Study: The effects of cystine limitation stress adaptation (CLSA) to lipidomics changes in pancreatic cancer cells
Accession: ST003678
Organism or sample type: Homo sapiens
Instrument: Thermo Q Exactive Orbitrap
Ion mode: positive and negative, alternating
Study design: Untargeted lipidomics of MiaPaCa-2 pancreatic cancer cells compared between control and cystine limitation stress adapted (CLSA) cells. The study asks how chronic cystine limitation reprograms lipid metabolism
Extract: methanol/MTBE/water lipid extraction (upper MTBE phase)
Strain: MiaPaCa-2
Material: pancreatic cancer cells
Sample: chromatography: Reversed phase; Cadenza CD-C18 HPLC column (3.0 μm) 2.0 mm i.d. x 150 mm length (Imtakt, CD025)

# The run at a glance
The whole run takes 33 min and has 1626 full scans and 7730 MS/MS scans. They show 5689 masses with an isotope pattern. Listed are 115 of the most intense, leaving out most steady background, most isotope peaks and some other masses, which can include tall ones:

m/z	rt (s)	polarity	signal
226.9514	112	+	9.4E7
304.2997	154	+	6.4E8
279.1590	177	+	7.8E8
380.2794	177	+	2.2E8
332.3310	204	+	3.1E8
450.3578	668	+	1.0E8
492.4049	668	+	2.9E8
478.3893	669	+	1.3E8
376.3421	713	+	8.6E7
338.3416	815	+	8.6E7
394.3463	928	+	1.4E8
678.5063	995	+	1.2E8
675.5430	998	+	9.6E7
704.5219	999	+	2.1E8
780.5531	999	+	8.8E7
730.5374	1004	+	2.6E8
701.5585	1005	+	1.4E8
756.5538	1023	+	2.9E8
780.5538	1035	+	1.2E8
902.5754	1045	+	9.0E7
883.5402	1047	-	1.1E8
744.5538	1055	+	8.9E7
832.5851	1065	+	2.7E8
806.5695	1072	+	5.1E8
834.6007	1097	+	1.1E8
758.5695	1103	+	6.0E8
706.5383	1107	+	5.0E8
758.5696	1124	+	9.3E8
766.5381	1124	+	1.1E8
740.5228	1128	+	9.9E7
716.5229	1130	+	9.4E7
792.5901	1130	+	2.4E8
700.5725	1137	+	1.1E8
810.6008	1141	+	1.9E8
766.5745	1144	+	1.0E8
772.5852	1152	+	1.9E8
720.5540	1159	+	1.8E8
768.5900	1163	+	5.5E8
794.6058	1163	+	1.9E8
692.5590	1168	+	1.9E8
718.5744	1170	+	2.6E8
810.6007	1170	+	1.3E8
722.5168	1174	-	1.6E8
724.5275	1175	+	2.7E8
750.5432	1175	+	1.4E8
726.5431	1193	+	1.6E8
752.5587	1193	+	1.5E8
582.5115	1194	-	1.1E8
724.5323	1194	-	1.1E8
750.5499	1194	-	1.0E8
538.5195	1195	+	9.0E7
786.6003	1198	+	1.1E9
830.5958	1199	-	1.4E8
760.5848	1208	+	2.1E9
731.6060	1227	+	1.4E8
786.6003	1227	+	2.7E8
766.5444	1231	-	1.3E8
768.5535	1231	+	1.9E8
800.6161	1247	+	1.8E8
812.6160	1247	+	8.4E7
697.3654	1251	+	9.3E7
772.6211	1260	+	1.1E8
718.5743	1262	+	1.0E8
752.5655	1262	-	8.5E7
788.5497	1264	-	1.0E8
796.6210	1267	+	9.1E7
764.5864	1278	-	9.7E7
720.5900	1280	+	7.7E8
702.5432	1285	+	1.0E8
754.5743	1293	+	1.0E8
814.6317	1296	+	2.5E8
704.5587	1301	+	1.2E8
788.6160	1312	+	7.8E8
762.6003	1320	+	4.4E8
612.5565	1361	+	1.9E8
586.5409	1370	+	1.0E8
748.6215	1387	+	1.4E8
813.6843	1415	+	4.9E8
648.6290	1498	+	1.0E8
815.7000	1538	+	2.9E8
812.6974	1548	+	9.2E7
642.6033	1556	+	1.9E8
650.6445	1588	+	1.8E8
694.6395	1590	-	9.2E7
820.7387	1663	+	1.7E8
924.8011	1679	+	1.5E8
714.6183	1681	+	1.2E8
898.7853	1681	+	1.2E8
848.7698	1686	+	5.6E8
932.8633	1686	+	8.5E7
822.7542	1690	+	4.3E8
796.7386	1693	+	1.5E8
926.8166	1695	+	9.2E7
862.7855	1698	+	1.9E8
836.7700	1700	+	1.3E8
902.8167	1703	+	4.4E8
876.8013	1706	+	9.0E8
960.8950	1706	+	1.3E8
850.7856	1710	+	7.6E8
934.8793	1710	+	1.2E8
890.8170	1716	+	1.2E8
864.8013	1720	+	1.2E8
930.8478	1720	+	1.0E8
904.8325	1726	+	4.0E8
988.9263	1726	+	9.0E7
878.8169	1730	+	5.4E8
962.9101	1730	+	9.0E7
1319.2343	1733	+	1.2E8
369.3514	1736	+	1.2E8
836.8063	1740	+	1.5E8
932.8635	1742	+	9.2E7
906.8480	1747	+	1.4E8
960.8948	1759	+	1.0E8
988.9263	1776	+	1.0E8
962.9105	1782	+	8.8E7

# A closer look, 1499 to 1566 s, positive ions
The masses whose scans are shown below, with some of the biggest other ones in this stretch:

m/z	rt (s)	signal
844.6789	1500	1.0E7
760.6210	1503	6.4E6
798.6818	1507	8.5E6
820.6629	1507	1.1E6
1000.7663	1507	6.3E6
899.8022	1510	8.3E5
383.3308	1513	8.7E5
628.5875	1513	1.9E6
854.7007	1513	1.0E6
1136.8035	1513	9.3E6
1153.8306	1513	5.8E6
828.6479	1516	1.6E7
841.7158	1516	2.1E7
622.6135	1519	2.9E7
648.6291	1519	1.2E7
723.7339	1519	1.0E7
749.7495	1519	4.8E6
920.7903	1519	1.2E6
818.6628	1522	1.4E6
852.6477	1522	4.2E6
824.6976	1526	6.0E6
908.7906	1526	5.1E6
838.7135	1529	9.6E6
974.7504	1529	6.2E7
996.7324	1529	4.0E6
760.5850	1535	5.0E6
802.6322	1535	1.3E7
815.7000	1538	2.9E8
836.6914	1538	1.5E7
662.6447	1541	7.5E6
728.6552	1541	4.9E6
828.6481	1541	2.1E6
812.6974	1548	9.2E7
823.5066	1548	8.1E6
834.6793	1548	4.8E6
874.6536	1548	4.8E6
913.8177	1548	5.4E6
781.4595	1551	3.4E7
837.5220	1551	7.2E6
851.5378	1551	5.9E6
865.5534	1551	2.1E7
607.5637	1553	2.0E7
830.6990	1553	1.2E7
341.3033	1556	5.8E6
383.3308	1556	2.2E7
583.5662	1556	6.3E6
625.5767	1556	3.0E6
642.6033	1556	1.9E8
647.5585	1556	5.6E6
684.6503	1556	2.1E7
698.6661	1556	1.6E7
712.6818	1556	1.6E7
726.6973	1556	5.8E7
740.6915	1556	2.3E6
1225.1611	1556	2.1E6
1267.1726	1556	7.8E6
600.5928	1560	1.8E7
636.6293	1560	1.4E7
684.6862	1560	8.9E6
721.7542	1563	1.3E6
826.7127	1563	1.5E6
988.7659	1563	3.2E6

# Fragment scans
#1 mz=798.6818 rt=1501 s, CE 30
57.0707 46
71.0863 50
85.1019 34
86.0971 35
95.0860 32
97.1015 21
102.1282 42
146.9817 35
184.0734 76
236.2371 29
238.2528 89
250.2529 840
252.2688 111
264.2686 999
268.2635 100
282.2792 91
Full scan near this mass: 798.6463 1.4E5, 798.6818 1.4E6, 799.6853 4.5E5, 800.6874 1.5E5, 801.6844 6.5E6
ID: hexosylceramide; HexCer 41:1;O2; C47H91NO8; [M+H]+.
Fragment ions: 57.0707 = C4H9+; 71.0863 = C5H11+; 102.1282 = C6H16N+; 238.2528 = C16H32N+; 250.2529 = C17H32N+; 252.2688 = C17H34N+; 264.2686 = C18H34N+; 268.2635 = C17H34NO+; 282.2792 = C18H36NO+

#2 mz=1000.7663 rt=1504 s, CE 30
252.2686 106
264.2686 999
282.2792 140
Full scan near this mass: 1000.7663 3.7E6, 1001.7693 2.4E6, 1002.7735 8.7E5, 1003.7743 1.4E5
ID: C56H106NO13+; most likely C56H105NO13 as [M+H]+. No structure assigned.
Fragment ions: 252.2686 = C17H34N+; 264.2686 = C18H34N+; 282.2792 = C18H36NO+

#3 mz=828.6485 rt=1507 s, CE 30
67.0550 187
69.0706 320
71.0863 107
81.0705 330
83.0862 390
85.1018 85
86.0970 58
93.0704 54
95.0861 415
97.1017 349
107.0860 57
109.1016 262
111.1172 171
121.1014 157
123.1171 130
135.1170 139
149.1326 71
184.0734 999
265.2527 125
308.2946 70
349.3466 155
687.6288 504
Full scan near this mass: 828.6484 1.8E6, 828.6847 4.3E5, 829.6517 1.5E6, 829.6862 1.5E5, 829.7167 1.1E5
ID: Composition C47H91NO8P+; not identified further. Class: Glycerophospholipids.
Fragment ions: 67.0550 = C5H7+; 69.0706 = C5H9+; 71.0863 = C5H11+; 81.0705 = C6H9+; 83.0862 = C6H11+; 85.1018 = C6H13+; 86.0970 = C5H12N+; 93.0704 = C7H9+; 95.0861 = C7H11+; 97.1017 = C7H13+; 107.0860 = C8H11+; 109.1016 = C8H13+; 111.1172 = C8H15+; 121.1014 = C9H13+; 123.1171 = C9H15+; 135.1170 = C10H15+; 149.1326 = C11H17+; 184.0734 = C5H15NO4P+; 265.2527 = C18H33O+; 308.2946 = C20H38NO+; 349.3466 = C24H45O+; 687.6288 = C45H83O4+

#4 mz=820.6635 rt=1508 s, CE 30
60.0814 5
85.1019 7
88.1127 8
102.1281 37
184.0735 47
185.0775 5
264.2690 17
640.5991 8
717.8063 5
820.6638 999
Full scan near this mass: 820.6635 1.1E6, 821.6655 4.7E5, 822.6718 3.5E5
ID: Elutes with scan 1, and together they fit one molecule, C47H91NO8, as [M+H]+ there and [M+Na]+ here. Without that clue: Neutral losses: C6H12O6 to 640.5991. Fragments with one fitting formula: 102.1281 C6H16N+, 88.1127 C5H14N+, 85.1019 C6H13+, 60.0814 C3H10N+.

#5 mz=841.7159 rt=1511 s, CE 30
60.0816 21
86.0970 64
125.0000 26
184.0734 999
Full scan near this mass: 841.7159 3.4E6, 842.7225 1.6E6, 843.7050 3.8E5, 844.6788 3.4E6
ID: Level 3: SM 44:2;O2 | C49H97N2O6P | [M+H]+.
Fragment ions: 86.0970 = C5H12N+; 184.0734 = C5H15NO4P+

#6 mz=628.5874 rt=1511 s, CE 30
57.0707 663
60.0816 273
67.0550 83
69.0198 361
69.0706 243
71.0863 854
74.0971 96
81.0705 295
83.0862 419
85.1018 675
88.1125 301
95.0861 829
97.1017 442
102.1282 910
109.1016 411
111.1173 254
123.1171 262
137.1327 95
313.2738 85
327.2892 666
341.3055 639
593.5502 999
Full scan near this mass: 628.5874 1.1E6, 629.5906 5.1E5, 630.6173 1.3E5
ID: Composition C38H78NO5+; not identified further.
Fragment ions: 57.0707 = C4H9+; 67.0550 = C5H7+; 69.0706 = C5H9+; 71.0863 = C5H11+; 81.0705 = C6H9+; 83.0862 = C6H11+; 85.1018 = C6H13+; 95.0861 = C7H11+; 97.1017 = C7H13+; 109.1016 = C8H13+; 111.1173 = C8H15+; 123.1171 = C9H15+; 137.1327 = C10H17+; 313.2738 = C19H37O3+; 327.2892 = C20H39O3+; 341.3055 = C21H41O3+; 593.5502 = C38H73O4+

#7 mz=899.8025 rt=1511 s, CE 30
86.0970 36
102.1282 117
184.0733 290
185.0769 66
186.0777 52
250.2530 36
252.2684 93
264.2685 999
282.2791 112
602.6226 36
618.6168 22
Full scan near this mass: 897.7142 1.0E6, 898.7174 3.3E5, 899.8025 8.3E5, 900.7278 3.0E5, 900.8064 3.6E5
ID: C53H107N2O8+; most likely C53H103NO8 as [M+NH4]+. No structure assigned.
Fragment ions: 102.1282 = C6H16N+; 252.2684 = C17H34N+; 264.2685 = C18H34N+; 282.2791 = C18H36NO+

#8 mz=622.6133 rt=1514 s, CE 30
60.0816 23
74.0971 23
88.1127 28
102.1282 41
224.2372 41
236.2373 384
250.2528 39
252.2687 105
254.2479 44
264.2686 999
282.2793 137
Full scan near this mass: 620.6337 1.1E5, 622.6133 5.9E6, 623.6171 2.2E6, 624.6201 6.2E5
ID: [M+H]+ of Cer 40:1;O2, C40H79NO3 (rule-based lipid annotation).
Fragment ions: 102.1282 = C6H16N+; 224.2372 = C15H30N+; 236.2373 = C16H30N+; 252.2687 = C17H34N+; 254.2479 = C16H32NO+; 264.2686 = C18H34N+; 282.2793 = C18H36NO+

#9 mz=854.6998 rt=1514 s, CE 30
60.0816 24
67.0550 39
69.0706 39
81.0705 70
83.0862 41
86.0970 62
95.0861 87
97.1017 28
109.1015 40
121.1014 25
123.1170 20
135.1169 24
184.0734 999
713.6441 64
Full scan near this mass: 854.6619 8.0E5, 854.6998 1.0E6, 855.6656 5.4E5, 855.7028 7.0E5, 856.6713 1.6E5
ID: Lipid: PC O-42:3 (C50H96NO7P, [M+H]+).
Fragment ions: 81.0705 = C6H9+; 83.0862 = C6H11+; 86.0970 = C5H12N+; 95.0861 = C7H11+; 109.1015 = C8H13+; 184.0734 = C5H15NO4P+; 713.6441 = C47H85O4+

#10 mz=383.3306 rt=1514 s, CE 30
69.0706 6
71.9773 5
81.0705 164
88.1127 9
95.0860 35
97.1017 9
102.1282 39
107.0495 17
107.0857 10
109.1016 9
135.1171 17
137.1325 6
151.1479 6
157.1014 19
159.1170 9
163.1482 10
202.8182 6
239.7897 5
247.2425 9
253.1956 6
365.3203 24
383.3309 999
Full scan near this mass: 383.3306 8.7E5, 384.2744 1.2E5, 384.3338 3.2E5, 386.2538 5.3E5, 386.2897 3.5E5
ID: Composition C27H43O+; not identified further.
Fragment ions: 81.0705 = C6H9+; 95.0860 = C7H11+; 97.1017 = C7H13+; 107.0495 = C7H7O+; 107.0857 = C8H11+; 109.1016 = C8H13+; 135.1171 = C10H15+; 157.1014 = C12H13+; 159.1170 = C12H15+; 163.1482 = C12H19+; 247.2425 = C18H31+; 365.3203 = C27H41+; 383.3309 = precursor

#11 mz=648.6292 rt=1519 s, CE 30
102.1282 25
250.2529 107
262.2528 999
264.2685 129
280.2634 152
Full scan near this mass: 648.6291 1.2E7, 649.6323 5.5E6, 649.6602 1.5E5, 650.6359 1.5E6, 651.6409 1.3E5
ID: C42H82NO3+; most likely C42H81NO3 as [M+H]+. No structure assigned.
Fragment ions: 250.2529 = C17H32N+; 262.2528 = C18H32N+; 264.2685 = C18H34N+; 280.2634 = C18H34NO+

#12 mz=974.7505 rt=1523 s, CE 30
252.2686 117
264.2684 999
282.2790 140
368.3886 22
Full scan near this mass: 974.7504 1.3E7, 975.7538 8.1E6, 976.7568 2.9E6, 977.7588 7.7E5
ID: C54H104NO13+; most likely C54H103NO13 as [M+H]+. No structure assigned. Class: Sphingolipids.
Fragment ions: 252.2686 = C17H34N+; 264.2684 = C18H34N+; 282.2790 = C18H36NO+

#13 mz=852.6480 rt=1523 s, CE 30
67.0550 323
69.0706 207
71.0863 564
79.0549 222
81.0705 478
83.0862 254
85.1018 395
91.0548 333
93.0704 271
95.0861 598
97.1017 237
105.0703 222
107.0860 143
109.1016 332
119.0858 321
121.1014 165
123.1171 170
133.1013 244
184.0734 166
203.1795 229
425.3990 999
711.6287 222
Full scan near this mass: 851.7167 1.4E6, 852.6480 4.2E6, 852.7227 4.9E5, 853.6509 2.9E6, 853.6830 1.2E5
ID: Composition C49H91NO8P+; not identified further. Class: Glycerophospholipids.
Fragment ions: 67.0550 = C5H7+; 69.0706 = C5H9+; 71.0863 = C5H11+; 79.0549 = C6H7+; 81.0705 = C6H9+; 83.0862 = C6H11+; 85.1018 = C6H13+; 91.0548 = C7H7+; 93.0704 = C7H9+; 95.0861 = C7H11+; 97.1017 = C7H13+; 105.0703 = C8H9+; 107.0860 = C8H11+; 109.1016 = C8H13+; 119.0858 = C9H11+; 121.1014 = C9H13+; 123.1171 = C9H15+; 133.1013 = C10H13+; 184.0734 = C5H15NO4P+; 203.1795 = C15H23+; 425.3990 = C27H53O3+; 711.6287 = C47H83O4+

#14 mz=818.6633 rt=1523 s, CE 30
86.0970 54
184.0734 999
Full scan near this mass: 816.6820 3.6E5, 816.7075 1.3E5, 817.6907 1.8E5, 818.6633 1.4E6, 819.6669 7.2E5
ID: Lipid: PC 38:0 (C46H92NO8P, [M+H]+). Sum composition; the individual chains are not resolved.
Fragment ions: 86.0970 = C5H12N+; 184.0734 = C5H15NO4P+

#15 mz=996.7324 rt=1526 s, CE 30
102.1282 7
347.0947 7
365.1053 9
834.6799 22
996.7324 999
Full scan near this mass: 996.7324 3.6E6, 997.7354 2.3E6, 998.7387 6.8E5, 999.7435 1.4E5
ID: Appears at about the same time as scan 12, and the two masses fit one molecule, C54H103NO13, as [M+H]+ there and [M+Na]+ here. [M+Na]+ of Hex2Cer 42:1;O2, C54H103NO13.
Fragment ions: 102.1282 = C6H16N+; 347.0947 = C12H20NaO10+; 365.1053 = C12H22NaO11+; 834.6799 = C48H93NNaO8+; 996.7324 = precursor

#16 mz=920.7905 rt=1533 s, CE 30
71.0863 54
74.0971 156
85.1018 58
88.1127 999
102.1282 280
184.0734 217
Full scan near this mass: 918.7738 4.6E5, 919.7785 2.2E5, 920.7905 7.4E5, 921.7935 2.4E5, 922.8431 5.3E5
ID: Fragments with one fitting formula: 102.1282 C6H16N+, 88.1127 C5H14N+, 85.1018 C6H13+, 74.0971 C4H12N+, 71.0863 C5H11+.

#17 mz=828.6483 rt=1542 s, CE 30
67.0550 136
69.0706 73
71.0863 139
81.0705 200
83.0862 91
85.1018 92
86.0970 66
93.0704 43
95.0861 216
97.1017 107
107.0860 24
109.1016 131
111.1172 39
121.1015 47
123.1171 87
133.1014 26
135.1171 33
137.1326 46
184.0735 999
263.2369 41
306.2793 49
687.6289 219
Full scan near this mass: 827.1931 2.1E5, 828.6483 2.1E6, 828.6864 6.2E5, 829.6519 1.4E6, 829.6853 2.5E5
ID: Composition C47H91NO8P+; not identified further.
Fragment ions: 67.0550 = C5H7+; 69.0706 = C5H9+; 71.0863 = C5H11+; 81.0705 = C6H9+; 83.0862 = C6H11+; 85.1018 = C6H13+; 86.0970 = C5H12N+; 93.0704 = C7H9+; 95.0861 = C7H11+; 97.1017 = C7H13+; 109.1016 = C8H13+; 121.1015 = C9H13+; 123.1171 = C9H15+; 137.1326 = C10H17+; 184.0735 = C5H15NO4P+; 263.2369 = C18H31O+; 306.2793 = C20H36NO+; 687.6289 = C45H83O4+

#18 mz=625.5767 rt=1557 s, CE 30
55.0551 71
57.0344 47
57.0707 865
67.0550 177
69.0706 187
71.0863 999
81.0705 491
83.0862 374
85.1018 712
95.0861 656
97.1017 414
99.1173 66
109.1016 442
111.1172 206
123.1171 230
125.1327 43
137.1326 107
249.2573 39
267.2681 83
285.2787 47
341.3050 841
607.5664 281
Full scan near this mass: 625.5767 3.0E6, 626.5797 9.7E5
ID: C39H76O5, seen as [M+H]+: DG 18:0_18:0. The spectrum gives chain length, not branching or attachment site.
Fragment ions: 55.0551 = C4H7+; 57.0707 = C4H9+; 67.0550 = C5H7+; 69.0706 = C5H9+; 71.0863 = C5H11+; 81.0705 = C6H9+; 83.0862 = C6H11+; 85.1018 = C6H13+; 95.0861 = C7H11+; 97.1017 = C7H13+; 99.1173 = C7H15+; 109.1016 = C8H13+; 111.1172 = C8H15+; 123.1171 = C9H15+; 125.1327 = C9H17+; 137.1326 = C10H17+; 249.2573 = C18H33+; 267.2681 = C18H35O+; 285.2787 = C18H37O2+; 341.3050 = C21H41O3+; 607.5664 = C39H75O4+

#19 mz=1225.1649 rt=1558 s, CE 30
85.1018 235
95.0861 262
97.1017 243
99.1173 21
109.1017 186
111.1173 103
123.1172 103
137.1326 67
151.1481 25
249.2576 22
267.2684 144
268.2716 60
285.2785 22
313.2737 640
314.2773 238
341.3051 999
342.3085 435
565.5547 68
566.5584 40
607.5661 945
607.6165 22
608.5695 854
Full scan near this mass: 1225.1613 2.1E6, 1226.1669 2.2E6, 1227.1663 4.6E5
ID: Fragments with one fitting formula: 137.1326 C10H17+, 123.1172 C9H15+, 111.1173 C8H15+, 109.1017 C8H13+, 97.1017 C7H13+, 95.0861 C7H11+, 85.1018 C6H13+.

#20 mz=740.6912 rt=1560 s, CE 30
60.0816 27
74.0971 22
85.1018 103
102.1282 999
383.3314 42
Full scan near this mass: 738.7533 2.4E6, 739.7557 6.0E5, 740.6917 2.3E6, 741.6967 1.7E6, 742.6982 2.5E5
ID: Precursor ion composition C49H90NO3+; no structure assigned.
Fragment ions: 85.1018 = C6H13+; 383.3314 = C27H43O+

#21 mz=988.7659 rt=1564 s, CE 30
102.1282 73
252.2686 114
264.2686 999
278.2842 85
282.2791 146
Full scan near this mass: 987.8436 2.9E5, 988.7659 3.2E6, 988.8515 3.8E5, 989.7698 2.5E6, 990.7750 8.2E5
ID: C55H106NO13+; most likely C55H105NO13 as [M+H]+. No structure assigned.
Fragment ions: 102.1282 = C6H16N+; 252.2686 = C17H34N+; 264.2686 = C18H34N+; 278.2842 = C19H36N+; 282.2791 = C18H36NO+

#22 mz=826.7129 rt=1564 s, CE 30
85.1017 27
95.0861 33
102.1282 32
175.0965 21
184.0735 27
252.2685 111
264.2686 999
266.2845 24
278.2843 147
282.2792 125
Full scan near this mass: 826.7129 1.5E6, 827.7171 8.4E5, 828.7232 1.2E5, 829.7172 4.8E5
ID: hexosylceramide; HexCer 18:1;O2/25:0; C49H95NO8; [M+H]+.
Fragment ions: 252.2685 = C17H34N+; 264.2686 = C18H34N+; 278.2843 = C19H36N+; 282.2792 = C18H36NO+

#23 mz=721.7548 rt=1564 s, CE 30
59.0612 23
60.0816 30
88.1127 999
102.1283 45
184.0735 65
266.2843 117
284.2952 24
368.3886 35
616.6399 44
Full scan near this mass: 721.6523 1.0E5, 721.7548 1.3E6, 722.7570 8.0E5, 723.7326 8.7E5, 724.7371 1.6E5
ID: Ranked ion formulas (unconfirmed): C47H97N2O2+ 0.63. If C47H97N2O2+: fragments: 266.2843 C18H36N+, 102.1283 C6H16N+, 88.1127 C5H14N+.

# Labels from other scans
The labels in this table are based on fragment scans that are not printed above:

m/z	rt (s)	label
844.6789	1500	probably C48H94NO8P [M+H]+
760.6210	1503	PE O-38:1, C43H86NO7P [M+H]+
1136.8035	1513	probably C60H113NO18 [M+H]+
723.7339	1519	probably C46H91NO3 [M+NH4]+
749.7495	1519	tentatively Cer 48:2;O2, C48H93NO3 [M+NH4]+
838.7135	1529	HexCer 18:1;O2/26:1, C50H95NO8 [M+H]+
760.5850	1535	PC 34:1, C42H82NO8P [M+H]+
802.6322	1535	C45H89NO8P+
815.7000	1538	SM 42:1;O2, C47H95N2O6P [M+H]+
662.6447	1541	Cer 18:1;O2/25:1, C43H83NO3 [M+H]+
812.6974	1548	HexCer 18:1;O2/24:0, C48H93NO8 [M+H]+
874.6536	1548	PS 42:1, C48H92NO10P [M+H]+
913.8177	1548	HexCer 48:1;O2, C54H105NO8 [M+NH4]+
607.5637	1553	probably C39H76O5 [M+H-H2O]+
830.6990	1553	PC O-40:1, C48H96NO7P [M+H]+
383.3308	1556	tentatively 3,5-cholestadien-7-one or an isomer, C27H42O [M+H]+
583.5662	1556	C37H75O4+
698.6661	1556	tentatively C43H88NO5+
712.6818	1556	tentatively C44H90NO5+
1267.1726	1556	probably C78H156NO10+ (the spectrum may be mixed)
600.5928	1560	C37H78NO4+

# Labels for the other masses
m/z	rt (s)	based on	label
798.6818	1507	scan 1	HexCer 41:1;O2, C47H91NO8 [M+H]+
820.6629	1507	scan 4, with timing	probably [M+Na]+ of the molecule that gives 798.6818 (HexCer 41:1;O2)
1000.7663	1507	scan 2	probably C56H105NO13 [M+H]+
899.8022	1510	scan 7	probably C53H103NO8 [M+NH4]+
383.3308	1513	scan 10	C27H43O+
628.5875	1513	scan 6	C38H78NO5+
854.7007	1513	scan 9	PC O-42:3, C50H96NO7P [M+H]+
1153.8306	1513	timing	probably [M+NH4]+ of the molecule that gives 1136.8035 (C60H113NO18)
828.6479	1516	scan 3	C47H91NO8P+
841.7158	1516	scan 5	SM 44:2;O2, C49H97N2O6P [M+H]+
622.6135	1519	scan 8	Cer 40:1;O2, C40H79NO3 [M+H]+
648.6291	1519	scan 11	probably C42H81NO3 [M+H]+
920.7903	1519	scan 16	unknown
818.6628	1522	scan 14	PC 38:0, C46H92NO8P [M+H]+
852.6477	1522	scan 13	C49H91NO8P+
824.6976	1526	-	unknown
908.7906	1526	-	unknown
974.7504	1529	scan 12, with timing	probably [M+H]+ of the molecule that gives 996.7324 (Hex2Cer 42:1;O2)
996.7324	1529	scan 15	Hex2Cer 42:1;O2, C54H103NO13 [M+Na]+
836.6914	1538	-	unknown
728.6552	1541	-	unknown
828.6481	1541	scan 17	C47H91NO8P+
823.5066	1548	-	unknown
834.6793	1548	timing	probably [M+Na]+ of the molecule that gives 812.6974 (HexCer 18:1;O2/24:0)
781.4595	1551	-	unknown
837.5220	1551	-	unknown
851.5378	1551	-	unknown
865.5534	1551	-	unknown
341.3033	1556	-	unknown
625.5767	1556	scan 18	putatively DG 18:0_18:0, C39H76O5 [M+H]+
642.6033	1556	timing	probably [M+NH4]+ of the molecule that gives 625.5767 (putatively DG 18:0_18:0)
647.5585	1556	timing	probably [M+Na]+ of the molecule that gives 625.5767 (putatively DG 18:0_18:0)
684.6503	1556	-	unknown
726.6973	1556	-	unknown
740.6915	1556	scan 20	C49H90NO3+
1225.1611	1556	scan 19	unknown
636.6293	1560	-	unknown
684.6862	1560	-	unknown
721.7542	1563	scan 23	unknown
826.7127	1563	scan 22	HexCer 18:1;O2/25:0, C49H95NO8 [M+H]+
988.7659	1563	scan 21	probably C55H105NO13 [M+H]+

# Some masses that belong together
- At 1507 s, 2 masses probably come from one molecule, HexCer 41:1;O2 (C47H91NO8): 798.6818 [M+H]+ and 820.6629 [M+Na]+.
- At 1513 s, 2 masses probably come from one molecule, C60H113NO18: 1136.8035 [M+H]+ and 1153.8306 [M+NH4]+.
- At 1529 s, 2 masses probably come from one molecule, Hex2Cer 42:1;O2 (C54H103NO13): 996.7324 [M+Na]+ and 974.7504 [M+H]+.
- At 1548 s, 2 masses probably come from one molecule, HexCer 18:1;O2/24:0 (C48H93NO8): 812.6974 [M+H]+ and 834.6793 [M+Na]+.
- At 1556 s, 3 masses probably come from one molecule, putatively DG 18:0_18:0 (C39H76O5): 625.5767 [M+H]+, 647.5585 [M+Na]+ and 642.6033 [M+NH4]+.